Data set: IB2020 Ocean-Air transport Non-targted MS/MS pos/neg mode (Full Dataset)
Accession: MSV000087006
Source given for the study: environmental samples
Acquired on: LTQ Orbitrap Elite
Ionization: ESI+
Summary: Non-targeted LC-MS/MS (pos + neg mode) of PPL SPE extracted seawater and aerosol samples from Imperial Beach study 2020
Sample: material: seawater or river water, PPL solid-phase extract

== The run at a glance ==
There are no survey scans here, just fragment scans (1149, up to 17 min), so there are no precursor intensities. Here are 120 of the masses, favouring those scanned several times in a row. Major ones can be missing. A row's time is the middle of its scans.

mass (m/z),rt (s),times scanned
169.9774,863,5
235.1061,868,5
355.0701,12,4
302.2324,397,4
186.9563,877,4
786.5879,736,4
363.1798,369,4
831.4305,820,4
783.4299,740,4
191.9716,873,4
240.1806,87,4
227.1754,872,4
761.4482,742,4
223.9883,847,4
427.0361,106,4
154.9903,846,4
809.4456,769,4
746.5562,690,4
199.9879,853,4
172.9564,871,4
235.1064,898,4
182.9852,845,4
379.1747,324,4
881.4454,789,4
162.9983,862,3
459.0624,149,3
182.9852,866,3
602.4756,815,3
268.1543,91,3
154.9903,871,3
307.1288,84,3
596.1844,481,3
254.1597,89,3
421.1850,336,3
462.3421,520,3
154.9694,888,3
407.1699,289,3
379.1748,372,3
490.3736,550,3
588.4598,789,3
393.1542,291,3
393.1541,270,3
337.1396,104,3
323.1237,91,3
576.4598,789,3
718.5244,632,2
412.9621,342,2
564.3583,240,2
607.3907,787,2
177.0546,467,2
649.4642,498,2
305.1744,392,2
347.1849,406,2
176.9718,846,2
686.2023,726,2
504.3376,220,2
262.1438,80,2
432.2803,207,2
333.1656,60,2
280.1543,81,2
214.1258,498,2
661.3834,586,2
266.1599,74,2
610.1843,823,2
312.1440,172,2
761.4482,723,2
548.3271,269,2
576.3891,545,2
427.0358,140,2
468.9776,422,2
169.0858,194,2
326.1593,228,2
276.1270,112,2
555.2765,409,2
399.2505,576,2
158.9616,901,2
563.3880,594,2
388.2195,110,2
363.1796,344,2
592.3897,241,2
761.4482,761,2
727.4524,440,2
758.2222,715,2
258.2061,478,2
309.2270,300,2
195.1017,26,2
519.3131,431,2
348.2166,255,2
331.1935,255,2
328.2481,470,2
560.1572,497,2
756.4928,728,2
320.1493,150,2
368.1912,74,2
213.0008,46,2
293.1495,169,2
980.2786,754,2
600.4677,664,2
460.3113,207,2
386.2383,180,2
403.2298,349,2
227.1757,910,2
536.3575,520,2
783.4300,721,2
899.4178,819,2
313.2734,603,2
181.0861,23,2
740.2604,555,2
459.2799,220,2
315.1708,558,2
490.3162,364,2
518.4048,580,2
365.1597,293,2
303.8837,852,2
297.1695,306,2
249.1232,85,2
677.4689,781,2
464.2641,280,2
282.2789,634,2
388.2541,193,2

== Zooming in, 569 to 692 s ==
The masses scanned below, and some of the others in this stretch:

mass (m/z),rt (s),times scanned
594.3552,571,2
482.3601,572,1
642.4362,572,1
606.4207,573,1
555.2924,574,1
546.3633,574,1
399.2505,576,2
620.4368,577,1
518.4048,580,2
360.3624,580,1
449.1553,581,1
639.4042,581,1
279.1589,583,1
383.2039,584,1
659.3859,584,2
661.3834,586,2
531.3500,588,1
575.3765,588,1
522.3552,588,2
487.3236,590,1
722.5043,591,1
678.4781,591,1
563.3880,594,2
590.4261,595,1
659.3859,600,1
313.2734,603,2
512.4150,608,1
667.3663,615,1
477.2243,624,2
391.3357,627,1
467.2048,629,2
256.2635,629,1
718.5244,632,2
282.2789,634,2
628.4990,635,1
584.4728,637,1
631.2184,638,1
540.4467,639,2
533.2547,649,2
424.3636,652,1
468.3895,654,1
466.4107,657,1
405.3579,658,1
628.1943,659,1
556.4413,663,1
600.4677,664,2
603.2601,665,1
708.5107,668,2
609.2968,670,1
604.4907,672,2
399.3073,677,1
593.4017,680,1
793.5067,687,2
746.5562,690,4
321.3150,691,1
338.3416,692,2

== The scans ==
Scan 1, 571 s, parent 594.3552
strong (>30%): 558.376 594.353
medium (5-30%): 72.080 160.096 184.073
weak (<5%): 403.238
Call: Neutral losses: HCl to 558.376. Small ions: 160.096 C7H14NO3+, 72.080 C4H10N+.

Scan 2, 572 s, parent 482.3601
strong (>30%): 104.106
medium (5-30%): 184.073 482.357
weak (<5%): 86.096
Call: Probably LPC O-16:0, C24H52NO6P, as [M+H]+. Estimated probability 0.84.
Peaks:
m/z 482.357 precursor
m/z 184.073 C5H15NO4P+
m/z 104.106 C5H14NO+
m/z 86.096 C5H12N+

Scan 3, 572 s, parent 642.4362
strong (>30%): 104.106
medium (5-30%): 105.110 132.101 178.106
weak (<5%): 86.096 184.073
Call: Tentative composition C38H60NO7+. Estimated probability 0.70.
Candidates for C38H59NO7 [M+H]+, with the chance of each:
CCC=CCC=CCC=CCC=CCC=CCC=CCC=CCC=CCCC(=O)OCC(O)COC(OCC[N+](C)(C)C)C(=O)[O-] (in silico): 14%
other: 86%
Peaks:
m/z 178.106 C7H16NO4+
m/z 132.101 C6H14NO2+
m/z 104.106 C5H14NO+
m/z 86.096 C5H12N+

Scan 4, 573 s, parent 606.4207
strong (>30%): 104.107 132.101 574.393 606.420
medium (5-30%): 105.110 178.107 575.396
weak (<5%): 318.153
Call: Neutral losses: CH4O to 574.393. Formula candidates: C31H60NO10+, score 0.72. Assuming C31H60NO10+: fragments: 574.393 C30H56NO9+, 318.153 C14H24NO7+, 178.107 C7H16NO4+.

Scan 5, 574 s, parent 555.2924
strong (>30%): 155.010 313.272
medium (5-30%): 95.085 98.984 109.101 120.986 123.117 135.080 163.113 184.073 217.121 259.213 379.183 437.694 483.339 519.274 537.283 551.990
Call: Small ions: 135.080 C9H11O+, 123.117 C9H15+, 109.101 C8H13+, 95.085 C7H11+.

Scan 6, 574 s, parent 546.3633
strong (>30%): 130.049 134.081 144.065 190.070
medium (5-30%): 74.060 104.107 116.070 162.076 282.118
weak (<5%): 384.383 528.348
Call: Tentative composition C28H52NO9+. Estimated probability 0.51.
Peaks:
m/z 282.118 C10H20NO8+
m/z 190.070 C7H12NO5+
m/z 162.076 C6H12NO4+
m/z 144.065 C6H10NO3+
m/z 134.081 C5H12NO3+
m/z 130.049 C5H8NO3+
m/z 116.070 C5H10NO2+
m/z 104.107 C5H14NO+
m/z 74.060 C3H8NO+

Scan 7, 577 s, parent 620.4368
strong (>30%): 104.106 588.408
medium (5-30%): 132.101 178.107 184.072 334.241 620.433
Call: Ion formula C32H62NO10+; adduct and structure open. This scan alone may not settle the call. Estimated probability 0.97.
Peaks:
m/z 620.433 precursor
m/z 588.408 C31H58NO9+
m/z 178.107 C7H16NO4+

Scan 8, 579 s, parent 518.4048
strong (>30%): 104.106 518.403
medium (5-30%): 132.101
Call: Tentatively LDGCC 18:0, CCCCCCCCCCCCCCCCCC(=O)OCC(O)COC(OCC[N+](C)(C)C)C(=O)[O-] or a related isomer (C28H55NO7, [M+H]+). Estimated probability 0.61.
Peaks:
m/z 518.403 precursor
m/z 132.101 C6H14NO2+
m/z 104.106 C5H14NO+

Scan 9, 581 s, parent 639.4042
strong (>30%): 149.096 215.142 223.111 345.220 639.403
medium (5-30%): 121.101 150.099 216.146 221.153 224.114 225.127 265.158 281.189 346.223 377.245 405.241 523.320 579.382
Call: Tentative composition C42H55O5+. Estimated probability 0.63.
Peaks:
m/z 639.403 precursor
m/z 579.382 C40H51O3+
m/z 523.320 C36H43O3+
m/z 405.241 C27H33O3+
m/z 377.245 C26H33O2+
m/z 345.220 C25H29O+
m/z 281.189 C20H25O+
m/z 265.158 C19H21O+
m/z 225.127 C16H17O+
m/z 223.111 C16H15O+
m/z 221.153 C14H21O2+
m/z 215.142 C15H19O+
m/z 149.096 C10H13O+
m/z 121.101 C9H13+

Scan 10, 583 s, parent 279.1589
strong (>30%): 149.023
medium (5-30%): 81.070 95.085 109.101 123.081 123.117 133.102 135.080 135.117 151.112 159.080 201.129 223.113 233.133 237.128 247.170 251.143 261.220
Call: Tentatively Dibutyl phthalate, CCCCOC(=O)c1ccccc1C(=O)OCCCC or a related isomer (C16H22O4, [M+H]+). Estimated probability 0.56.
Candidates for C16H22O4 [M+H]+, with the chance of each:
Dibutyl phthalate, CCCCOC(=O)c1ccccc1C(=O)OCCCC: 19%
Octyl hydrogen phthalate, CCCCCCCCOC(=O)c1ccccc1C(=O)O: 4%
Diisobutyl phthalate, CC(C)COC(=O)c1ccccc1C(=O)OCC(C)C: 4%
other: 73%
Peaks:
m/z 159.080 C11H11O+
m/z 149.023 C8H5O3+
m/z 135.080 C9H11O+
m/z 123.117 C9H15+
m/z 109.101 C8H13+
m/z 95.085 C7H11+
m/z 81.070 C6H9+

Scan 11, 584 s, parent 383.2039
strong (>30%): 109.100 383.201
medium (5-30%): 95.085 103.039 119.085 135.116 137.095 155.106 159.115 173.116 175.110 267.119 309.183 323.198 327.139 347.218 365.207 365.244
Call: [M+Na]+ of C18H32O7; best candidate, uncertain: Tributyl citrate, CCCCOC(=O)CC(O)(CC(=O)OCCCC)C(=O)OCCCC. This scan alone may not settle the call. Estimated probability 0.67.
Candidates for C18H32O7 [M+Na]+, with the chance of each:
Tributyl citrate, CCCCOC(=O)CC(O)(CC(=O)OCCCC)C(=O)OCCCC: 67%
tris(2-methylpropyl) 2-hydroxypropane-1,2,3-tricarboxylate, CC(C)COC(=O)CC(O)(CC(=O)OCC(C)C)C(=O)OCC(C)C: 9%
dibutyl 2-(1-butylperoxyethenyl)-2-hydroxybutanedioate, C=C(OOCCCC)C(O)(CC(=O)OCCCC)C(=O)OCCCC: 4%
other: 20%
Peaks:
m/z 383.201 precursor
m/z 327.139 C14H24NaO7+
m/z 267.119 C12H20NaO5+
m/z 173.116 C9H17O3+
m/z 159.115 C12H15+
m/z 155.106 C9H15O2+
m/z 137.095 C9H13O+
m/z 135.116 C10H15+
m/z 119.085 C9H11+
m/z 109.100 C8H13+
m/z 103.039 C4H7O3+
m/z 95.085 C7H11+

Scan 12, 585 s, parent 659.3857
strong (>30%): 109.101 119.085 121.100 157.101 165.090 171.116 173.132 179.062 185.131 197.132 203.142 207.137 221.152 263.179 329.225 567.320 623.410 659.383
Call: Small ions: 173.132 C13H17+, 171.116 C13H15+, 165.090 C10H13O2+, 157.101 C12H13+, 121.100 C9H13+, 119.085 C9H11+, 109.101 C8H13+. Formula candidates: C41H56O5P+, score 0.24.

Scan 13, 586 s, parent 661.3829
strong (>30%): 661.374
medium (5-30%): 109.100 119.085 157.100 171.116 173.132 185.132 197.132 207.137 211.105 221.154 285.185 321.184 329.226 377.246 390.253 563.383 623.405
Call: Small ions: 173.132 C13H17+, 171.116 C13H15+, 157.100 C12H13+, 119.085 C9H11+, 109.100 C8H13+.

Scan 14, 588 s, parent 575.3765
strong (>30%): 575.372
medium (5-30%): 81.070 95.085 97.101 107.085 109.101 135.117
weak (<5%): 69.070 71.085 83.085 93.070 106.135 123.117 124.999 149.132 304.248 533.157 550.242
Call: Likely CCCCCCCCCCCC(=O)OCCOCCOCCOCCOCCOCCOCCOCCO or a close isomer (C28H56O10, [M+Na]+). This ion alone may not settle the call. Estimated probability 0.71.
Peaks:
m/z 575.372 precursor
m/z 149.132 C11H17+
m/z 135.117 C10H15+
m/z 123.117 C9H15+
m/z 109.101 C8H13+
m/z 107.085 C8H11+
m/z 97.101 C7H13+
m/z 95.085 C7H11+
m/z 93.070 C7H9+
m/z 83.085 C6H11+
m/z 81.070 C6H9+
m/z 71.085 C5H11+
m/z 69.070 C5H9+

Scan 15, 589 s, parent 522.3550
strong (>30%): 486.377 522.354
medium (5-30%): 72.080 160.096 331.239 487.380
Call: Tentative composition C27H53ClNO6+. This scan alone may not settle the call. Estimated probability 0.83.
Peaks:
m/z 522.354 precursor
m/z 486.377 C27H52NO6+
m/z 331.239 C19H36ClO2+
m/z 160.096 C7H14NO3+
m/z 72.080 C4H10N+

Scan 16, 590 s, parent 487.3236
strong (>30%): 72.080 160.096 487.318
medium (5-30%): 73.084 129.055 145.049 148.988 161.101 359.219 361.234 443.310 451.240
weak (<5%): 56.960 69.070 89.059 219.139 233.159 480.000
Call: Tentative composition C24H48NaO8+. This ion alone may not settle the call.

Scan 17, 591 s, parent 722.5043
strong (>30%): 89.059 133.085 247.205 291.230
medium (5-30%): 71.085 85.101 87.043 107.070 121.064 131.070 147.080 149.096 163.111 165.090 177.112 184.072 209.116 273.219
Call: Tentatively CCCCCCCCCc1ccc(OCCOCCOCCOCCOCCOCCOCCOCCOCCOCCOCCO)cc1 or a related isomer (C37H68O12, [M+NH4]+). Estimated probability 0.52.
Candidates for C37H68O12 [M+NH4]+, with the chance of each:
CCCCCCCCCc1ccc(OCCOCCOCCOCCOCCOCCOCCOCCOCCOCCOCCO)cc1: 37%
CCCCCCC(C)(C)c1ccc(OCCOCCOCCOCCOCCOCCOCCOCCOCCOCCOCCO)cc1: 11%
CCC(C)CCC(CC)c1ccc(OCCOCCOCCOCCOCCOCCOCCOCCOCCOCCOCCO)cc1: 6%
other: 46%
Peaks:
m/z 291.230 C19H31O2+
m/z 273.219 C19H29O+
m/z 247.205 C17H27O+
m/z 209.116 C12H17O3+
m/z 177.112 C8H17O4+
m/z 165.090 C10H13O2+
m/z 163.111 C11H15O+
m/z 149.096 C10H13O+
m/z 147.080 C10H11O+
m/z 133.085 C6H13O3+
m/z 131.070 C6H11O3+
m/z 121.064 C8H9O+
m/z 107.070 C4H11O3+
m/z 89.059 C4H9O2+
m/z 87.043 C4H7O2+
m/z 85.101 C6H13+
m/z 71.085 C5H11+

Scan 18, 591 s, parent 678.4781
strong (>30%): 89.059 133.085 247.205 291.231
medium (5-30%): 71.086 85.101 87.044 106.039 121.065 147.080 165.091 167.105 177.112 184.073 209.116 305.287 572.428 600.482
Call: C35H68NO11+; most likely C35H64O11 as [M+NH4]+. No structure assigned. Estimated probability 0.96.
Candidates for C35H64O11 [M+NH4]+, with the chance of each:
CCCCCCCCCc1ccc(OCCOCCOCCOCCOCCOCCOCCOCCOCCOCCO)cc1: 29%
CCCCCCC(C)(C)c1ccc(OCCOCCOCCOCCOCCOCCOCCOCCOCCOCCO)cc1: 14%
CC(C)C(C)CC(C)(C)c1ccc(OCCOCCOCCOCCOCCOCCOCCOCCOCCOCCO)cc1: 6%
CC(C)CCCCCCc1ccc(OCCOCCOCCOCCOCCOCCOCCOCCOCCOCCO)cc1: 3%
other: 48%
Peaks:
m/z 600.482 C34H66NO7+
m/z 291.231 C19H31O2+
m/z 247.205 C17H27O+
m/z 209.116 C12H17O3+
m/z 177.112 C8H17O4+
m/z 167.105 C10H15O2+
m/z 165.091 C10H13O2+
m/z 147.080 C10H11O+
m/z 133.085 C6H13O3+
m/z 121.065 C8H9O+
m/z 89.059 C4H9O2+
m/z 87.044 C4H7O2+
m/z 85.101 C6H13+
m/z 71.086 C5H11+

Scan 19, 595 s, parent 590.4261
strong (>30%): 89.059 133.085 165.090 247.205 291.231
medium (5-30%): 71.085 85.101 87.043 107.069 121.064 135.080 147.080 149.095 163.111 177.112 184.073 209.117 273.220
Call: Tentatively CCCCCCCCCc1ccc(OCCOCCOCCOCCOCCOCCOCCOCCO)cc1 or a related isomer (C31H56O9, [M+NH4]+). Estimated probability 0.52.
Candidates for C31H56O9 [M+NH4]+, with the chance of each:
CCCCCCCCCc1ccc(OCCOCCOCCOCCOCCOCCOCCOCCO)cc1: 30%
CCCCCCC(C)(C)c1ccc(OCCOCCOCCOCCOCCOCCOCCOCCO)cc1: 20%
other: 50%
Peaks:
m/z 291.231 C19H31O2+
m/z 273.220 C19H29O+
m/z 247.205 C17H27O+
m/z 209.117 C12H17O3+
m/z 165.090 C10H13O2+
m/z 163.111 C11H15O+
m/z 149.095 C10H13O+
m/z 147.080 C10H11O+
m/z 135.080 C9H11O+
m/z 121.064 C8H9O+
m/z 107.069 C4H11O3+
m/z 87.043 C4H7O2+
m/z 85.101 C6H13+
m/z 71.085 C5H11+

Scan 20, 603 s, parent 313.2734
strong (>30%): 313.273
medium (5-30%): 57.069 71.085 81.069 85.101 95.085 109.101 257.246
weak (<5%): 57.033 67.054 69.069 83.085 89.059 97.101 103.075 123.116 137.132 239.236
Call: Ion formula C19H37O3+; adduct and structure open. Estimated probability 1.00.
Peaks:
m/z 313.273 precursor
m/z 257.246 C16H33O2+
m/z 239.236 C16H31O+
m/z 137.132 C10H17+
m/z 123.116 C9H15+
m/z 109.101 C8H13+
m/z 103.075 C5H11O2+
m/z 97.101 C7H13+
m/z 95.085 C7H11+
m/z 85.101 C6H13+
m/z 83.085 C6H11+
m/z 81.069 C6H9+
m/z 71.085 C5H11+
m/z 69.069 C5H9+
m/z 67.054 C5H7+
m/z 57.069 C4H9+
m/z 57.033 C3H5O+

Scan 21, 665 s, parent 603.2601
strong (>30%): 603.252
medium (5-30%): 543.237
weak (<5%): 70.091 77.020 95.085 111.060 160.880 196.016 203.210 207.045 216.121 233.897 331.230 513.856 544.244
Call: Neutral losses: C2H4O2 to 543.237. Small ions: 95.085 C7H11+.

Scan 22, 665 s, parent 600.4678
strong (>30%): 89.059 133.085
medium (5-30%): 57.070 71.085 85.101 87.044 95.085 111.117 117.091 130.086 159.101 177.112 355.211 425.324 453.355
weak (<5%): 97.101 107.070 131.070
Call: Ion formula C30H66NO10+; adduct and structure open. Estimated probability 1.00.
Peaks:
m/z 453.355 C27H49O5+
m/z 177.112 C8H17O4+
m/z 159.101 C8H15O3+
m/z 133.085 C6H13O3+
m/z 131.070 C6H11O3+
m/z 117.091 C6H13O2+
m/z 111.117 C8H15+
m/z 107.070 C4H11O3+
m/z 97.101 C7H13+
m/z 95.085 C7H11+
m/z 89.059 C4H9O2+
m/z 87.044 C4H7O2+
m/z 85.101 C6H13+
m/z 71.085 C5H11+
m/z 57.070 C4H9+

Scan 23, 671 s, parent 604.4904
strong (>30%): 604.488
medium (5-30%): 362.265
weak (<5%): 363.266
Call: C35H67NNaO5+; most likely C35H67NO5 as [M+Na]+. No structure assigned. This ion alone may not settle the call. Estimated probability 0.92.
Peaks:
m/z 604.488 precursor
m/z 362.265 C20H37NNaO3+

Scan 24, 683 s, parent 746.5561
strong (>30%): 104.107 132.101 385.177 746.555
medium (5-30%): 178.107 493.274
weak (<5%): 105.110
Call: C44H76NO8+; most likely C44H75NO8 as [M+H]+. No structure assigned. Estimated probability 0.98.
Peaks:
m/z 746.555 precursor
m/z 385.177 C26H25O3+
m/z 178.107 C7H16NO4+
m/z 132.101 C6H14NO2+
m/z 104.107 C5H14NO+

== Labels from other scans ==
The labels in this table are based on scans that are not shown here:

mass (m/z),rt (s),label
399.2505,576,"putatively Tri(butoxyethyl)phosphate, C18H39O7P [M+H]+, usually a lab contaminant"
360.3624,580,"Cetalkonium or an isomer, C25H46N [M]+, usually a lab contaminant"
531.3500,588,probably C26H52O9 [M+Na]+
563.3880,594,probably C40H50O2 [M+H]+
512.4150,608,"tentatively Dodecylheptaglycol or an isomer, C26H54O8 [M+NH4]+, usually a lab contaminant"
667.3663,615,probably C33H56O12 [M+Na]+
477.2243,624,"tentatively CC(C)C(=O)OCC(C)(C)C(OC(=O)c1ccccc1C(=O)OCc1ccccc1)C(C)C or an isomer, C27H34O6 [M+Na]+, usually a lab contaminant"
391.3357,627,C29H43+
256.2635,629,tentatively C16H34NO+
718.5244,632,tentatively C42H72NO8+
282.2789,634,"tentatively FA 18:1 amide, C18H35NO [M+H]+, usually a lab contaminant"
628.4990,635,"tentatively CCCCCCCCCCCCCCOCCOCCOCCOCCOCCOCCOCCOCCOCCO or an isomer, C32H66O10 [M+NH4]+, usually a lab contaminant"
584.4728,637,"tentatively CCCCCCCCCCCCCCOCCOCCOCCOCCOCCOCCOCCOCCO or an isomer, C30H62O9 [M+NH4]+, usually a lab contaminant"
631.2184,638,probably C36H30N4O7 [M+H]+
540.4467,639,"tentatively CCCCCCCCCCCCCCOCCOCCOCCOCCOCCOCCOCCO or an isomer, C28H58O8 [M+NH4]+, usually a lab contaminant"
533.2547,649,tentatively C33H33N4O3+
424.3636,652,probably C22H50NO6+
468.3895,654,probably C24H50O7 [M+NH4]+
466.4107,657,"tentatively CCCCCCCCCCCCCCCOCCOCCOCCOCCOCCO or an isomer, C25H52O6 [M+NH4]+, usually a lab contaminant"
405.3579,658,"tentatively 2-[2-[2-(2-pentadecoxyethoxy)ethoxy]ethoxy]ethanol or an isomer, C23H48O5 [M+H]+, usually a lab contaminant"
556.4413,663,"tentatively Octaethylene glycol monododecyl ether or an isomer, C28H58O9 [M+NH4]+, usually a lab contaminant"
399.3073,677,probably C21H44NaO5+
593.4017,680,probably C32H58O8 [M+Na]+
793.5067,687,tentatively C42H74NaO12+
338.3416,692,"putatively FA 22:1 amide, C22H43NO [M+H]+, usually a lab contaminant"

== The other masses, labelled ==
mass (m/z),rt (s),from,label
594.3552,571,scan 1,not assigned
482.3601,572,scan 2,"likely LPC O-16:0, C24H52NO6P [M+H]+"
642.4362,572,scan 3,tentatively C38H60NO7+
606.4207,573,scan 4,not assigned
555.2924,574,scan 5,not assigned
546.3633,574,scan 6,tentatively C28H52NO9+
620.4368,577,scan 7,probably C32H62NO10+
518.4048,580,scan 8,"tentatively LDGCC 18:0 or an isomer, C28H55NO7 [M+H]+"
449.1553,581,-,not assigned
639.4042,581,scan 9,tentatively C42H55O5+
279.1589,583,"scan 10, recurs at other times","tentatively Dibutyl phthalate or an isomer, C16H22O4 [M+H]+, usually a lab contaminant (perhaps background, or a peak's tail)"
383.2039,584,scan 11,"tentatively Tributyl citrate, C18H32O7 [M+Na]+, usually a lab contaminant"
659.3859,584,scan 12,not assigned
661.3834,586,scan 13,not assigned
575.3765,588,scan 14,"likely CCCCCCCCCCCC(=O)OCCOCCOCCOCCOCCOCCOCCOCCO or an isomer, C28H56O10 [M+Na]+, usually a lab contaminant"
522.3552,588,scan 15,tentatively C27H53ClNO6+
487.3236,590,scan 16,tentatively C24H48NaO8+
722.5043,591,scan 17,"tentatively CCCCCCCCCc1ccc(OCCOCCOCCOCCOCCOCCOCCOCCOCCOCCOCCO)cc1 or an isomer, C37H68O12 [M+NH4]+, usually a lab contaminant"
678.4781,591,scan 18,probably C35H64O11 [M+NH4]+
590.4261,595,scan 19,"tentatively CCCCCCCCCc1ccc(OCCOCCOCCOCCOCCOCCOCCOCCO)cc1 or an isomer, C31H56O9 [M+NH4]+, usually a lab contaminant"
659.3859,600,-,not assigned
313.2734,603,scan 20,C19H37O3+
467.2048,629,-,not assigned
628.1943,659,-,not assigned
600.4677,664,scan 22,C30H66NO10+
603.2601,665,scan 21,not assigned
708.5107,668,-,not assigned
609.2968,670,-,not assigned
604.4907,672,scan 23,probably C35H67NO5 [M+Na]+
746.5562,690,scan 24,probably C44H75NO8 [M+H]+
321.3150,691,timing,"probably [M+H-NH3]+ of the molecule that gives 338.3416 (putatively FA 22:1 amide), usually a lab contaminant"

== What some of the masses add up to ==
- At 692 s, 2 masses probably come from one molecule, putatively FA 22:1 amide (C22H43NO), usually a lab contaminant: 338.3416 [M+H]+ and 321.3150 [M+H-NH3]+.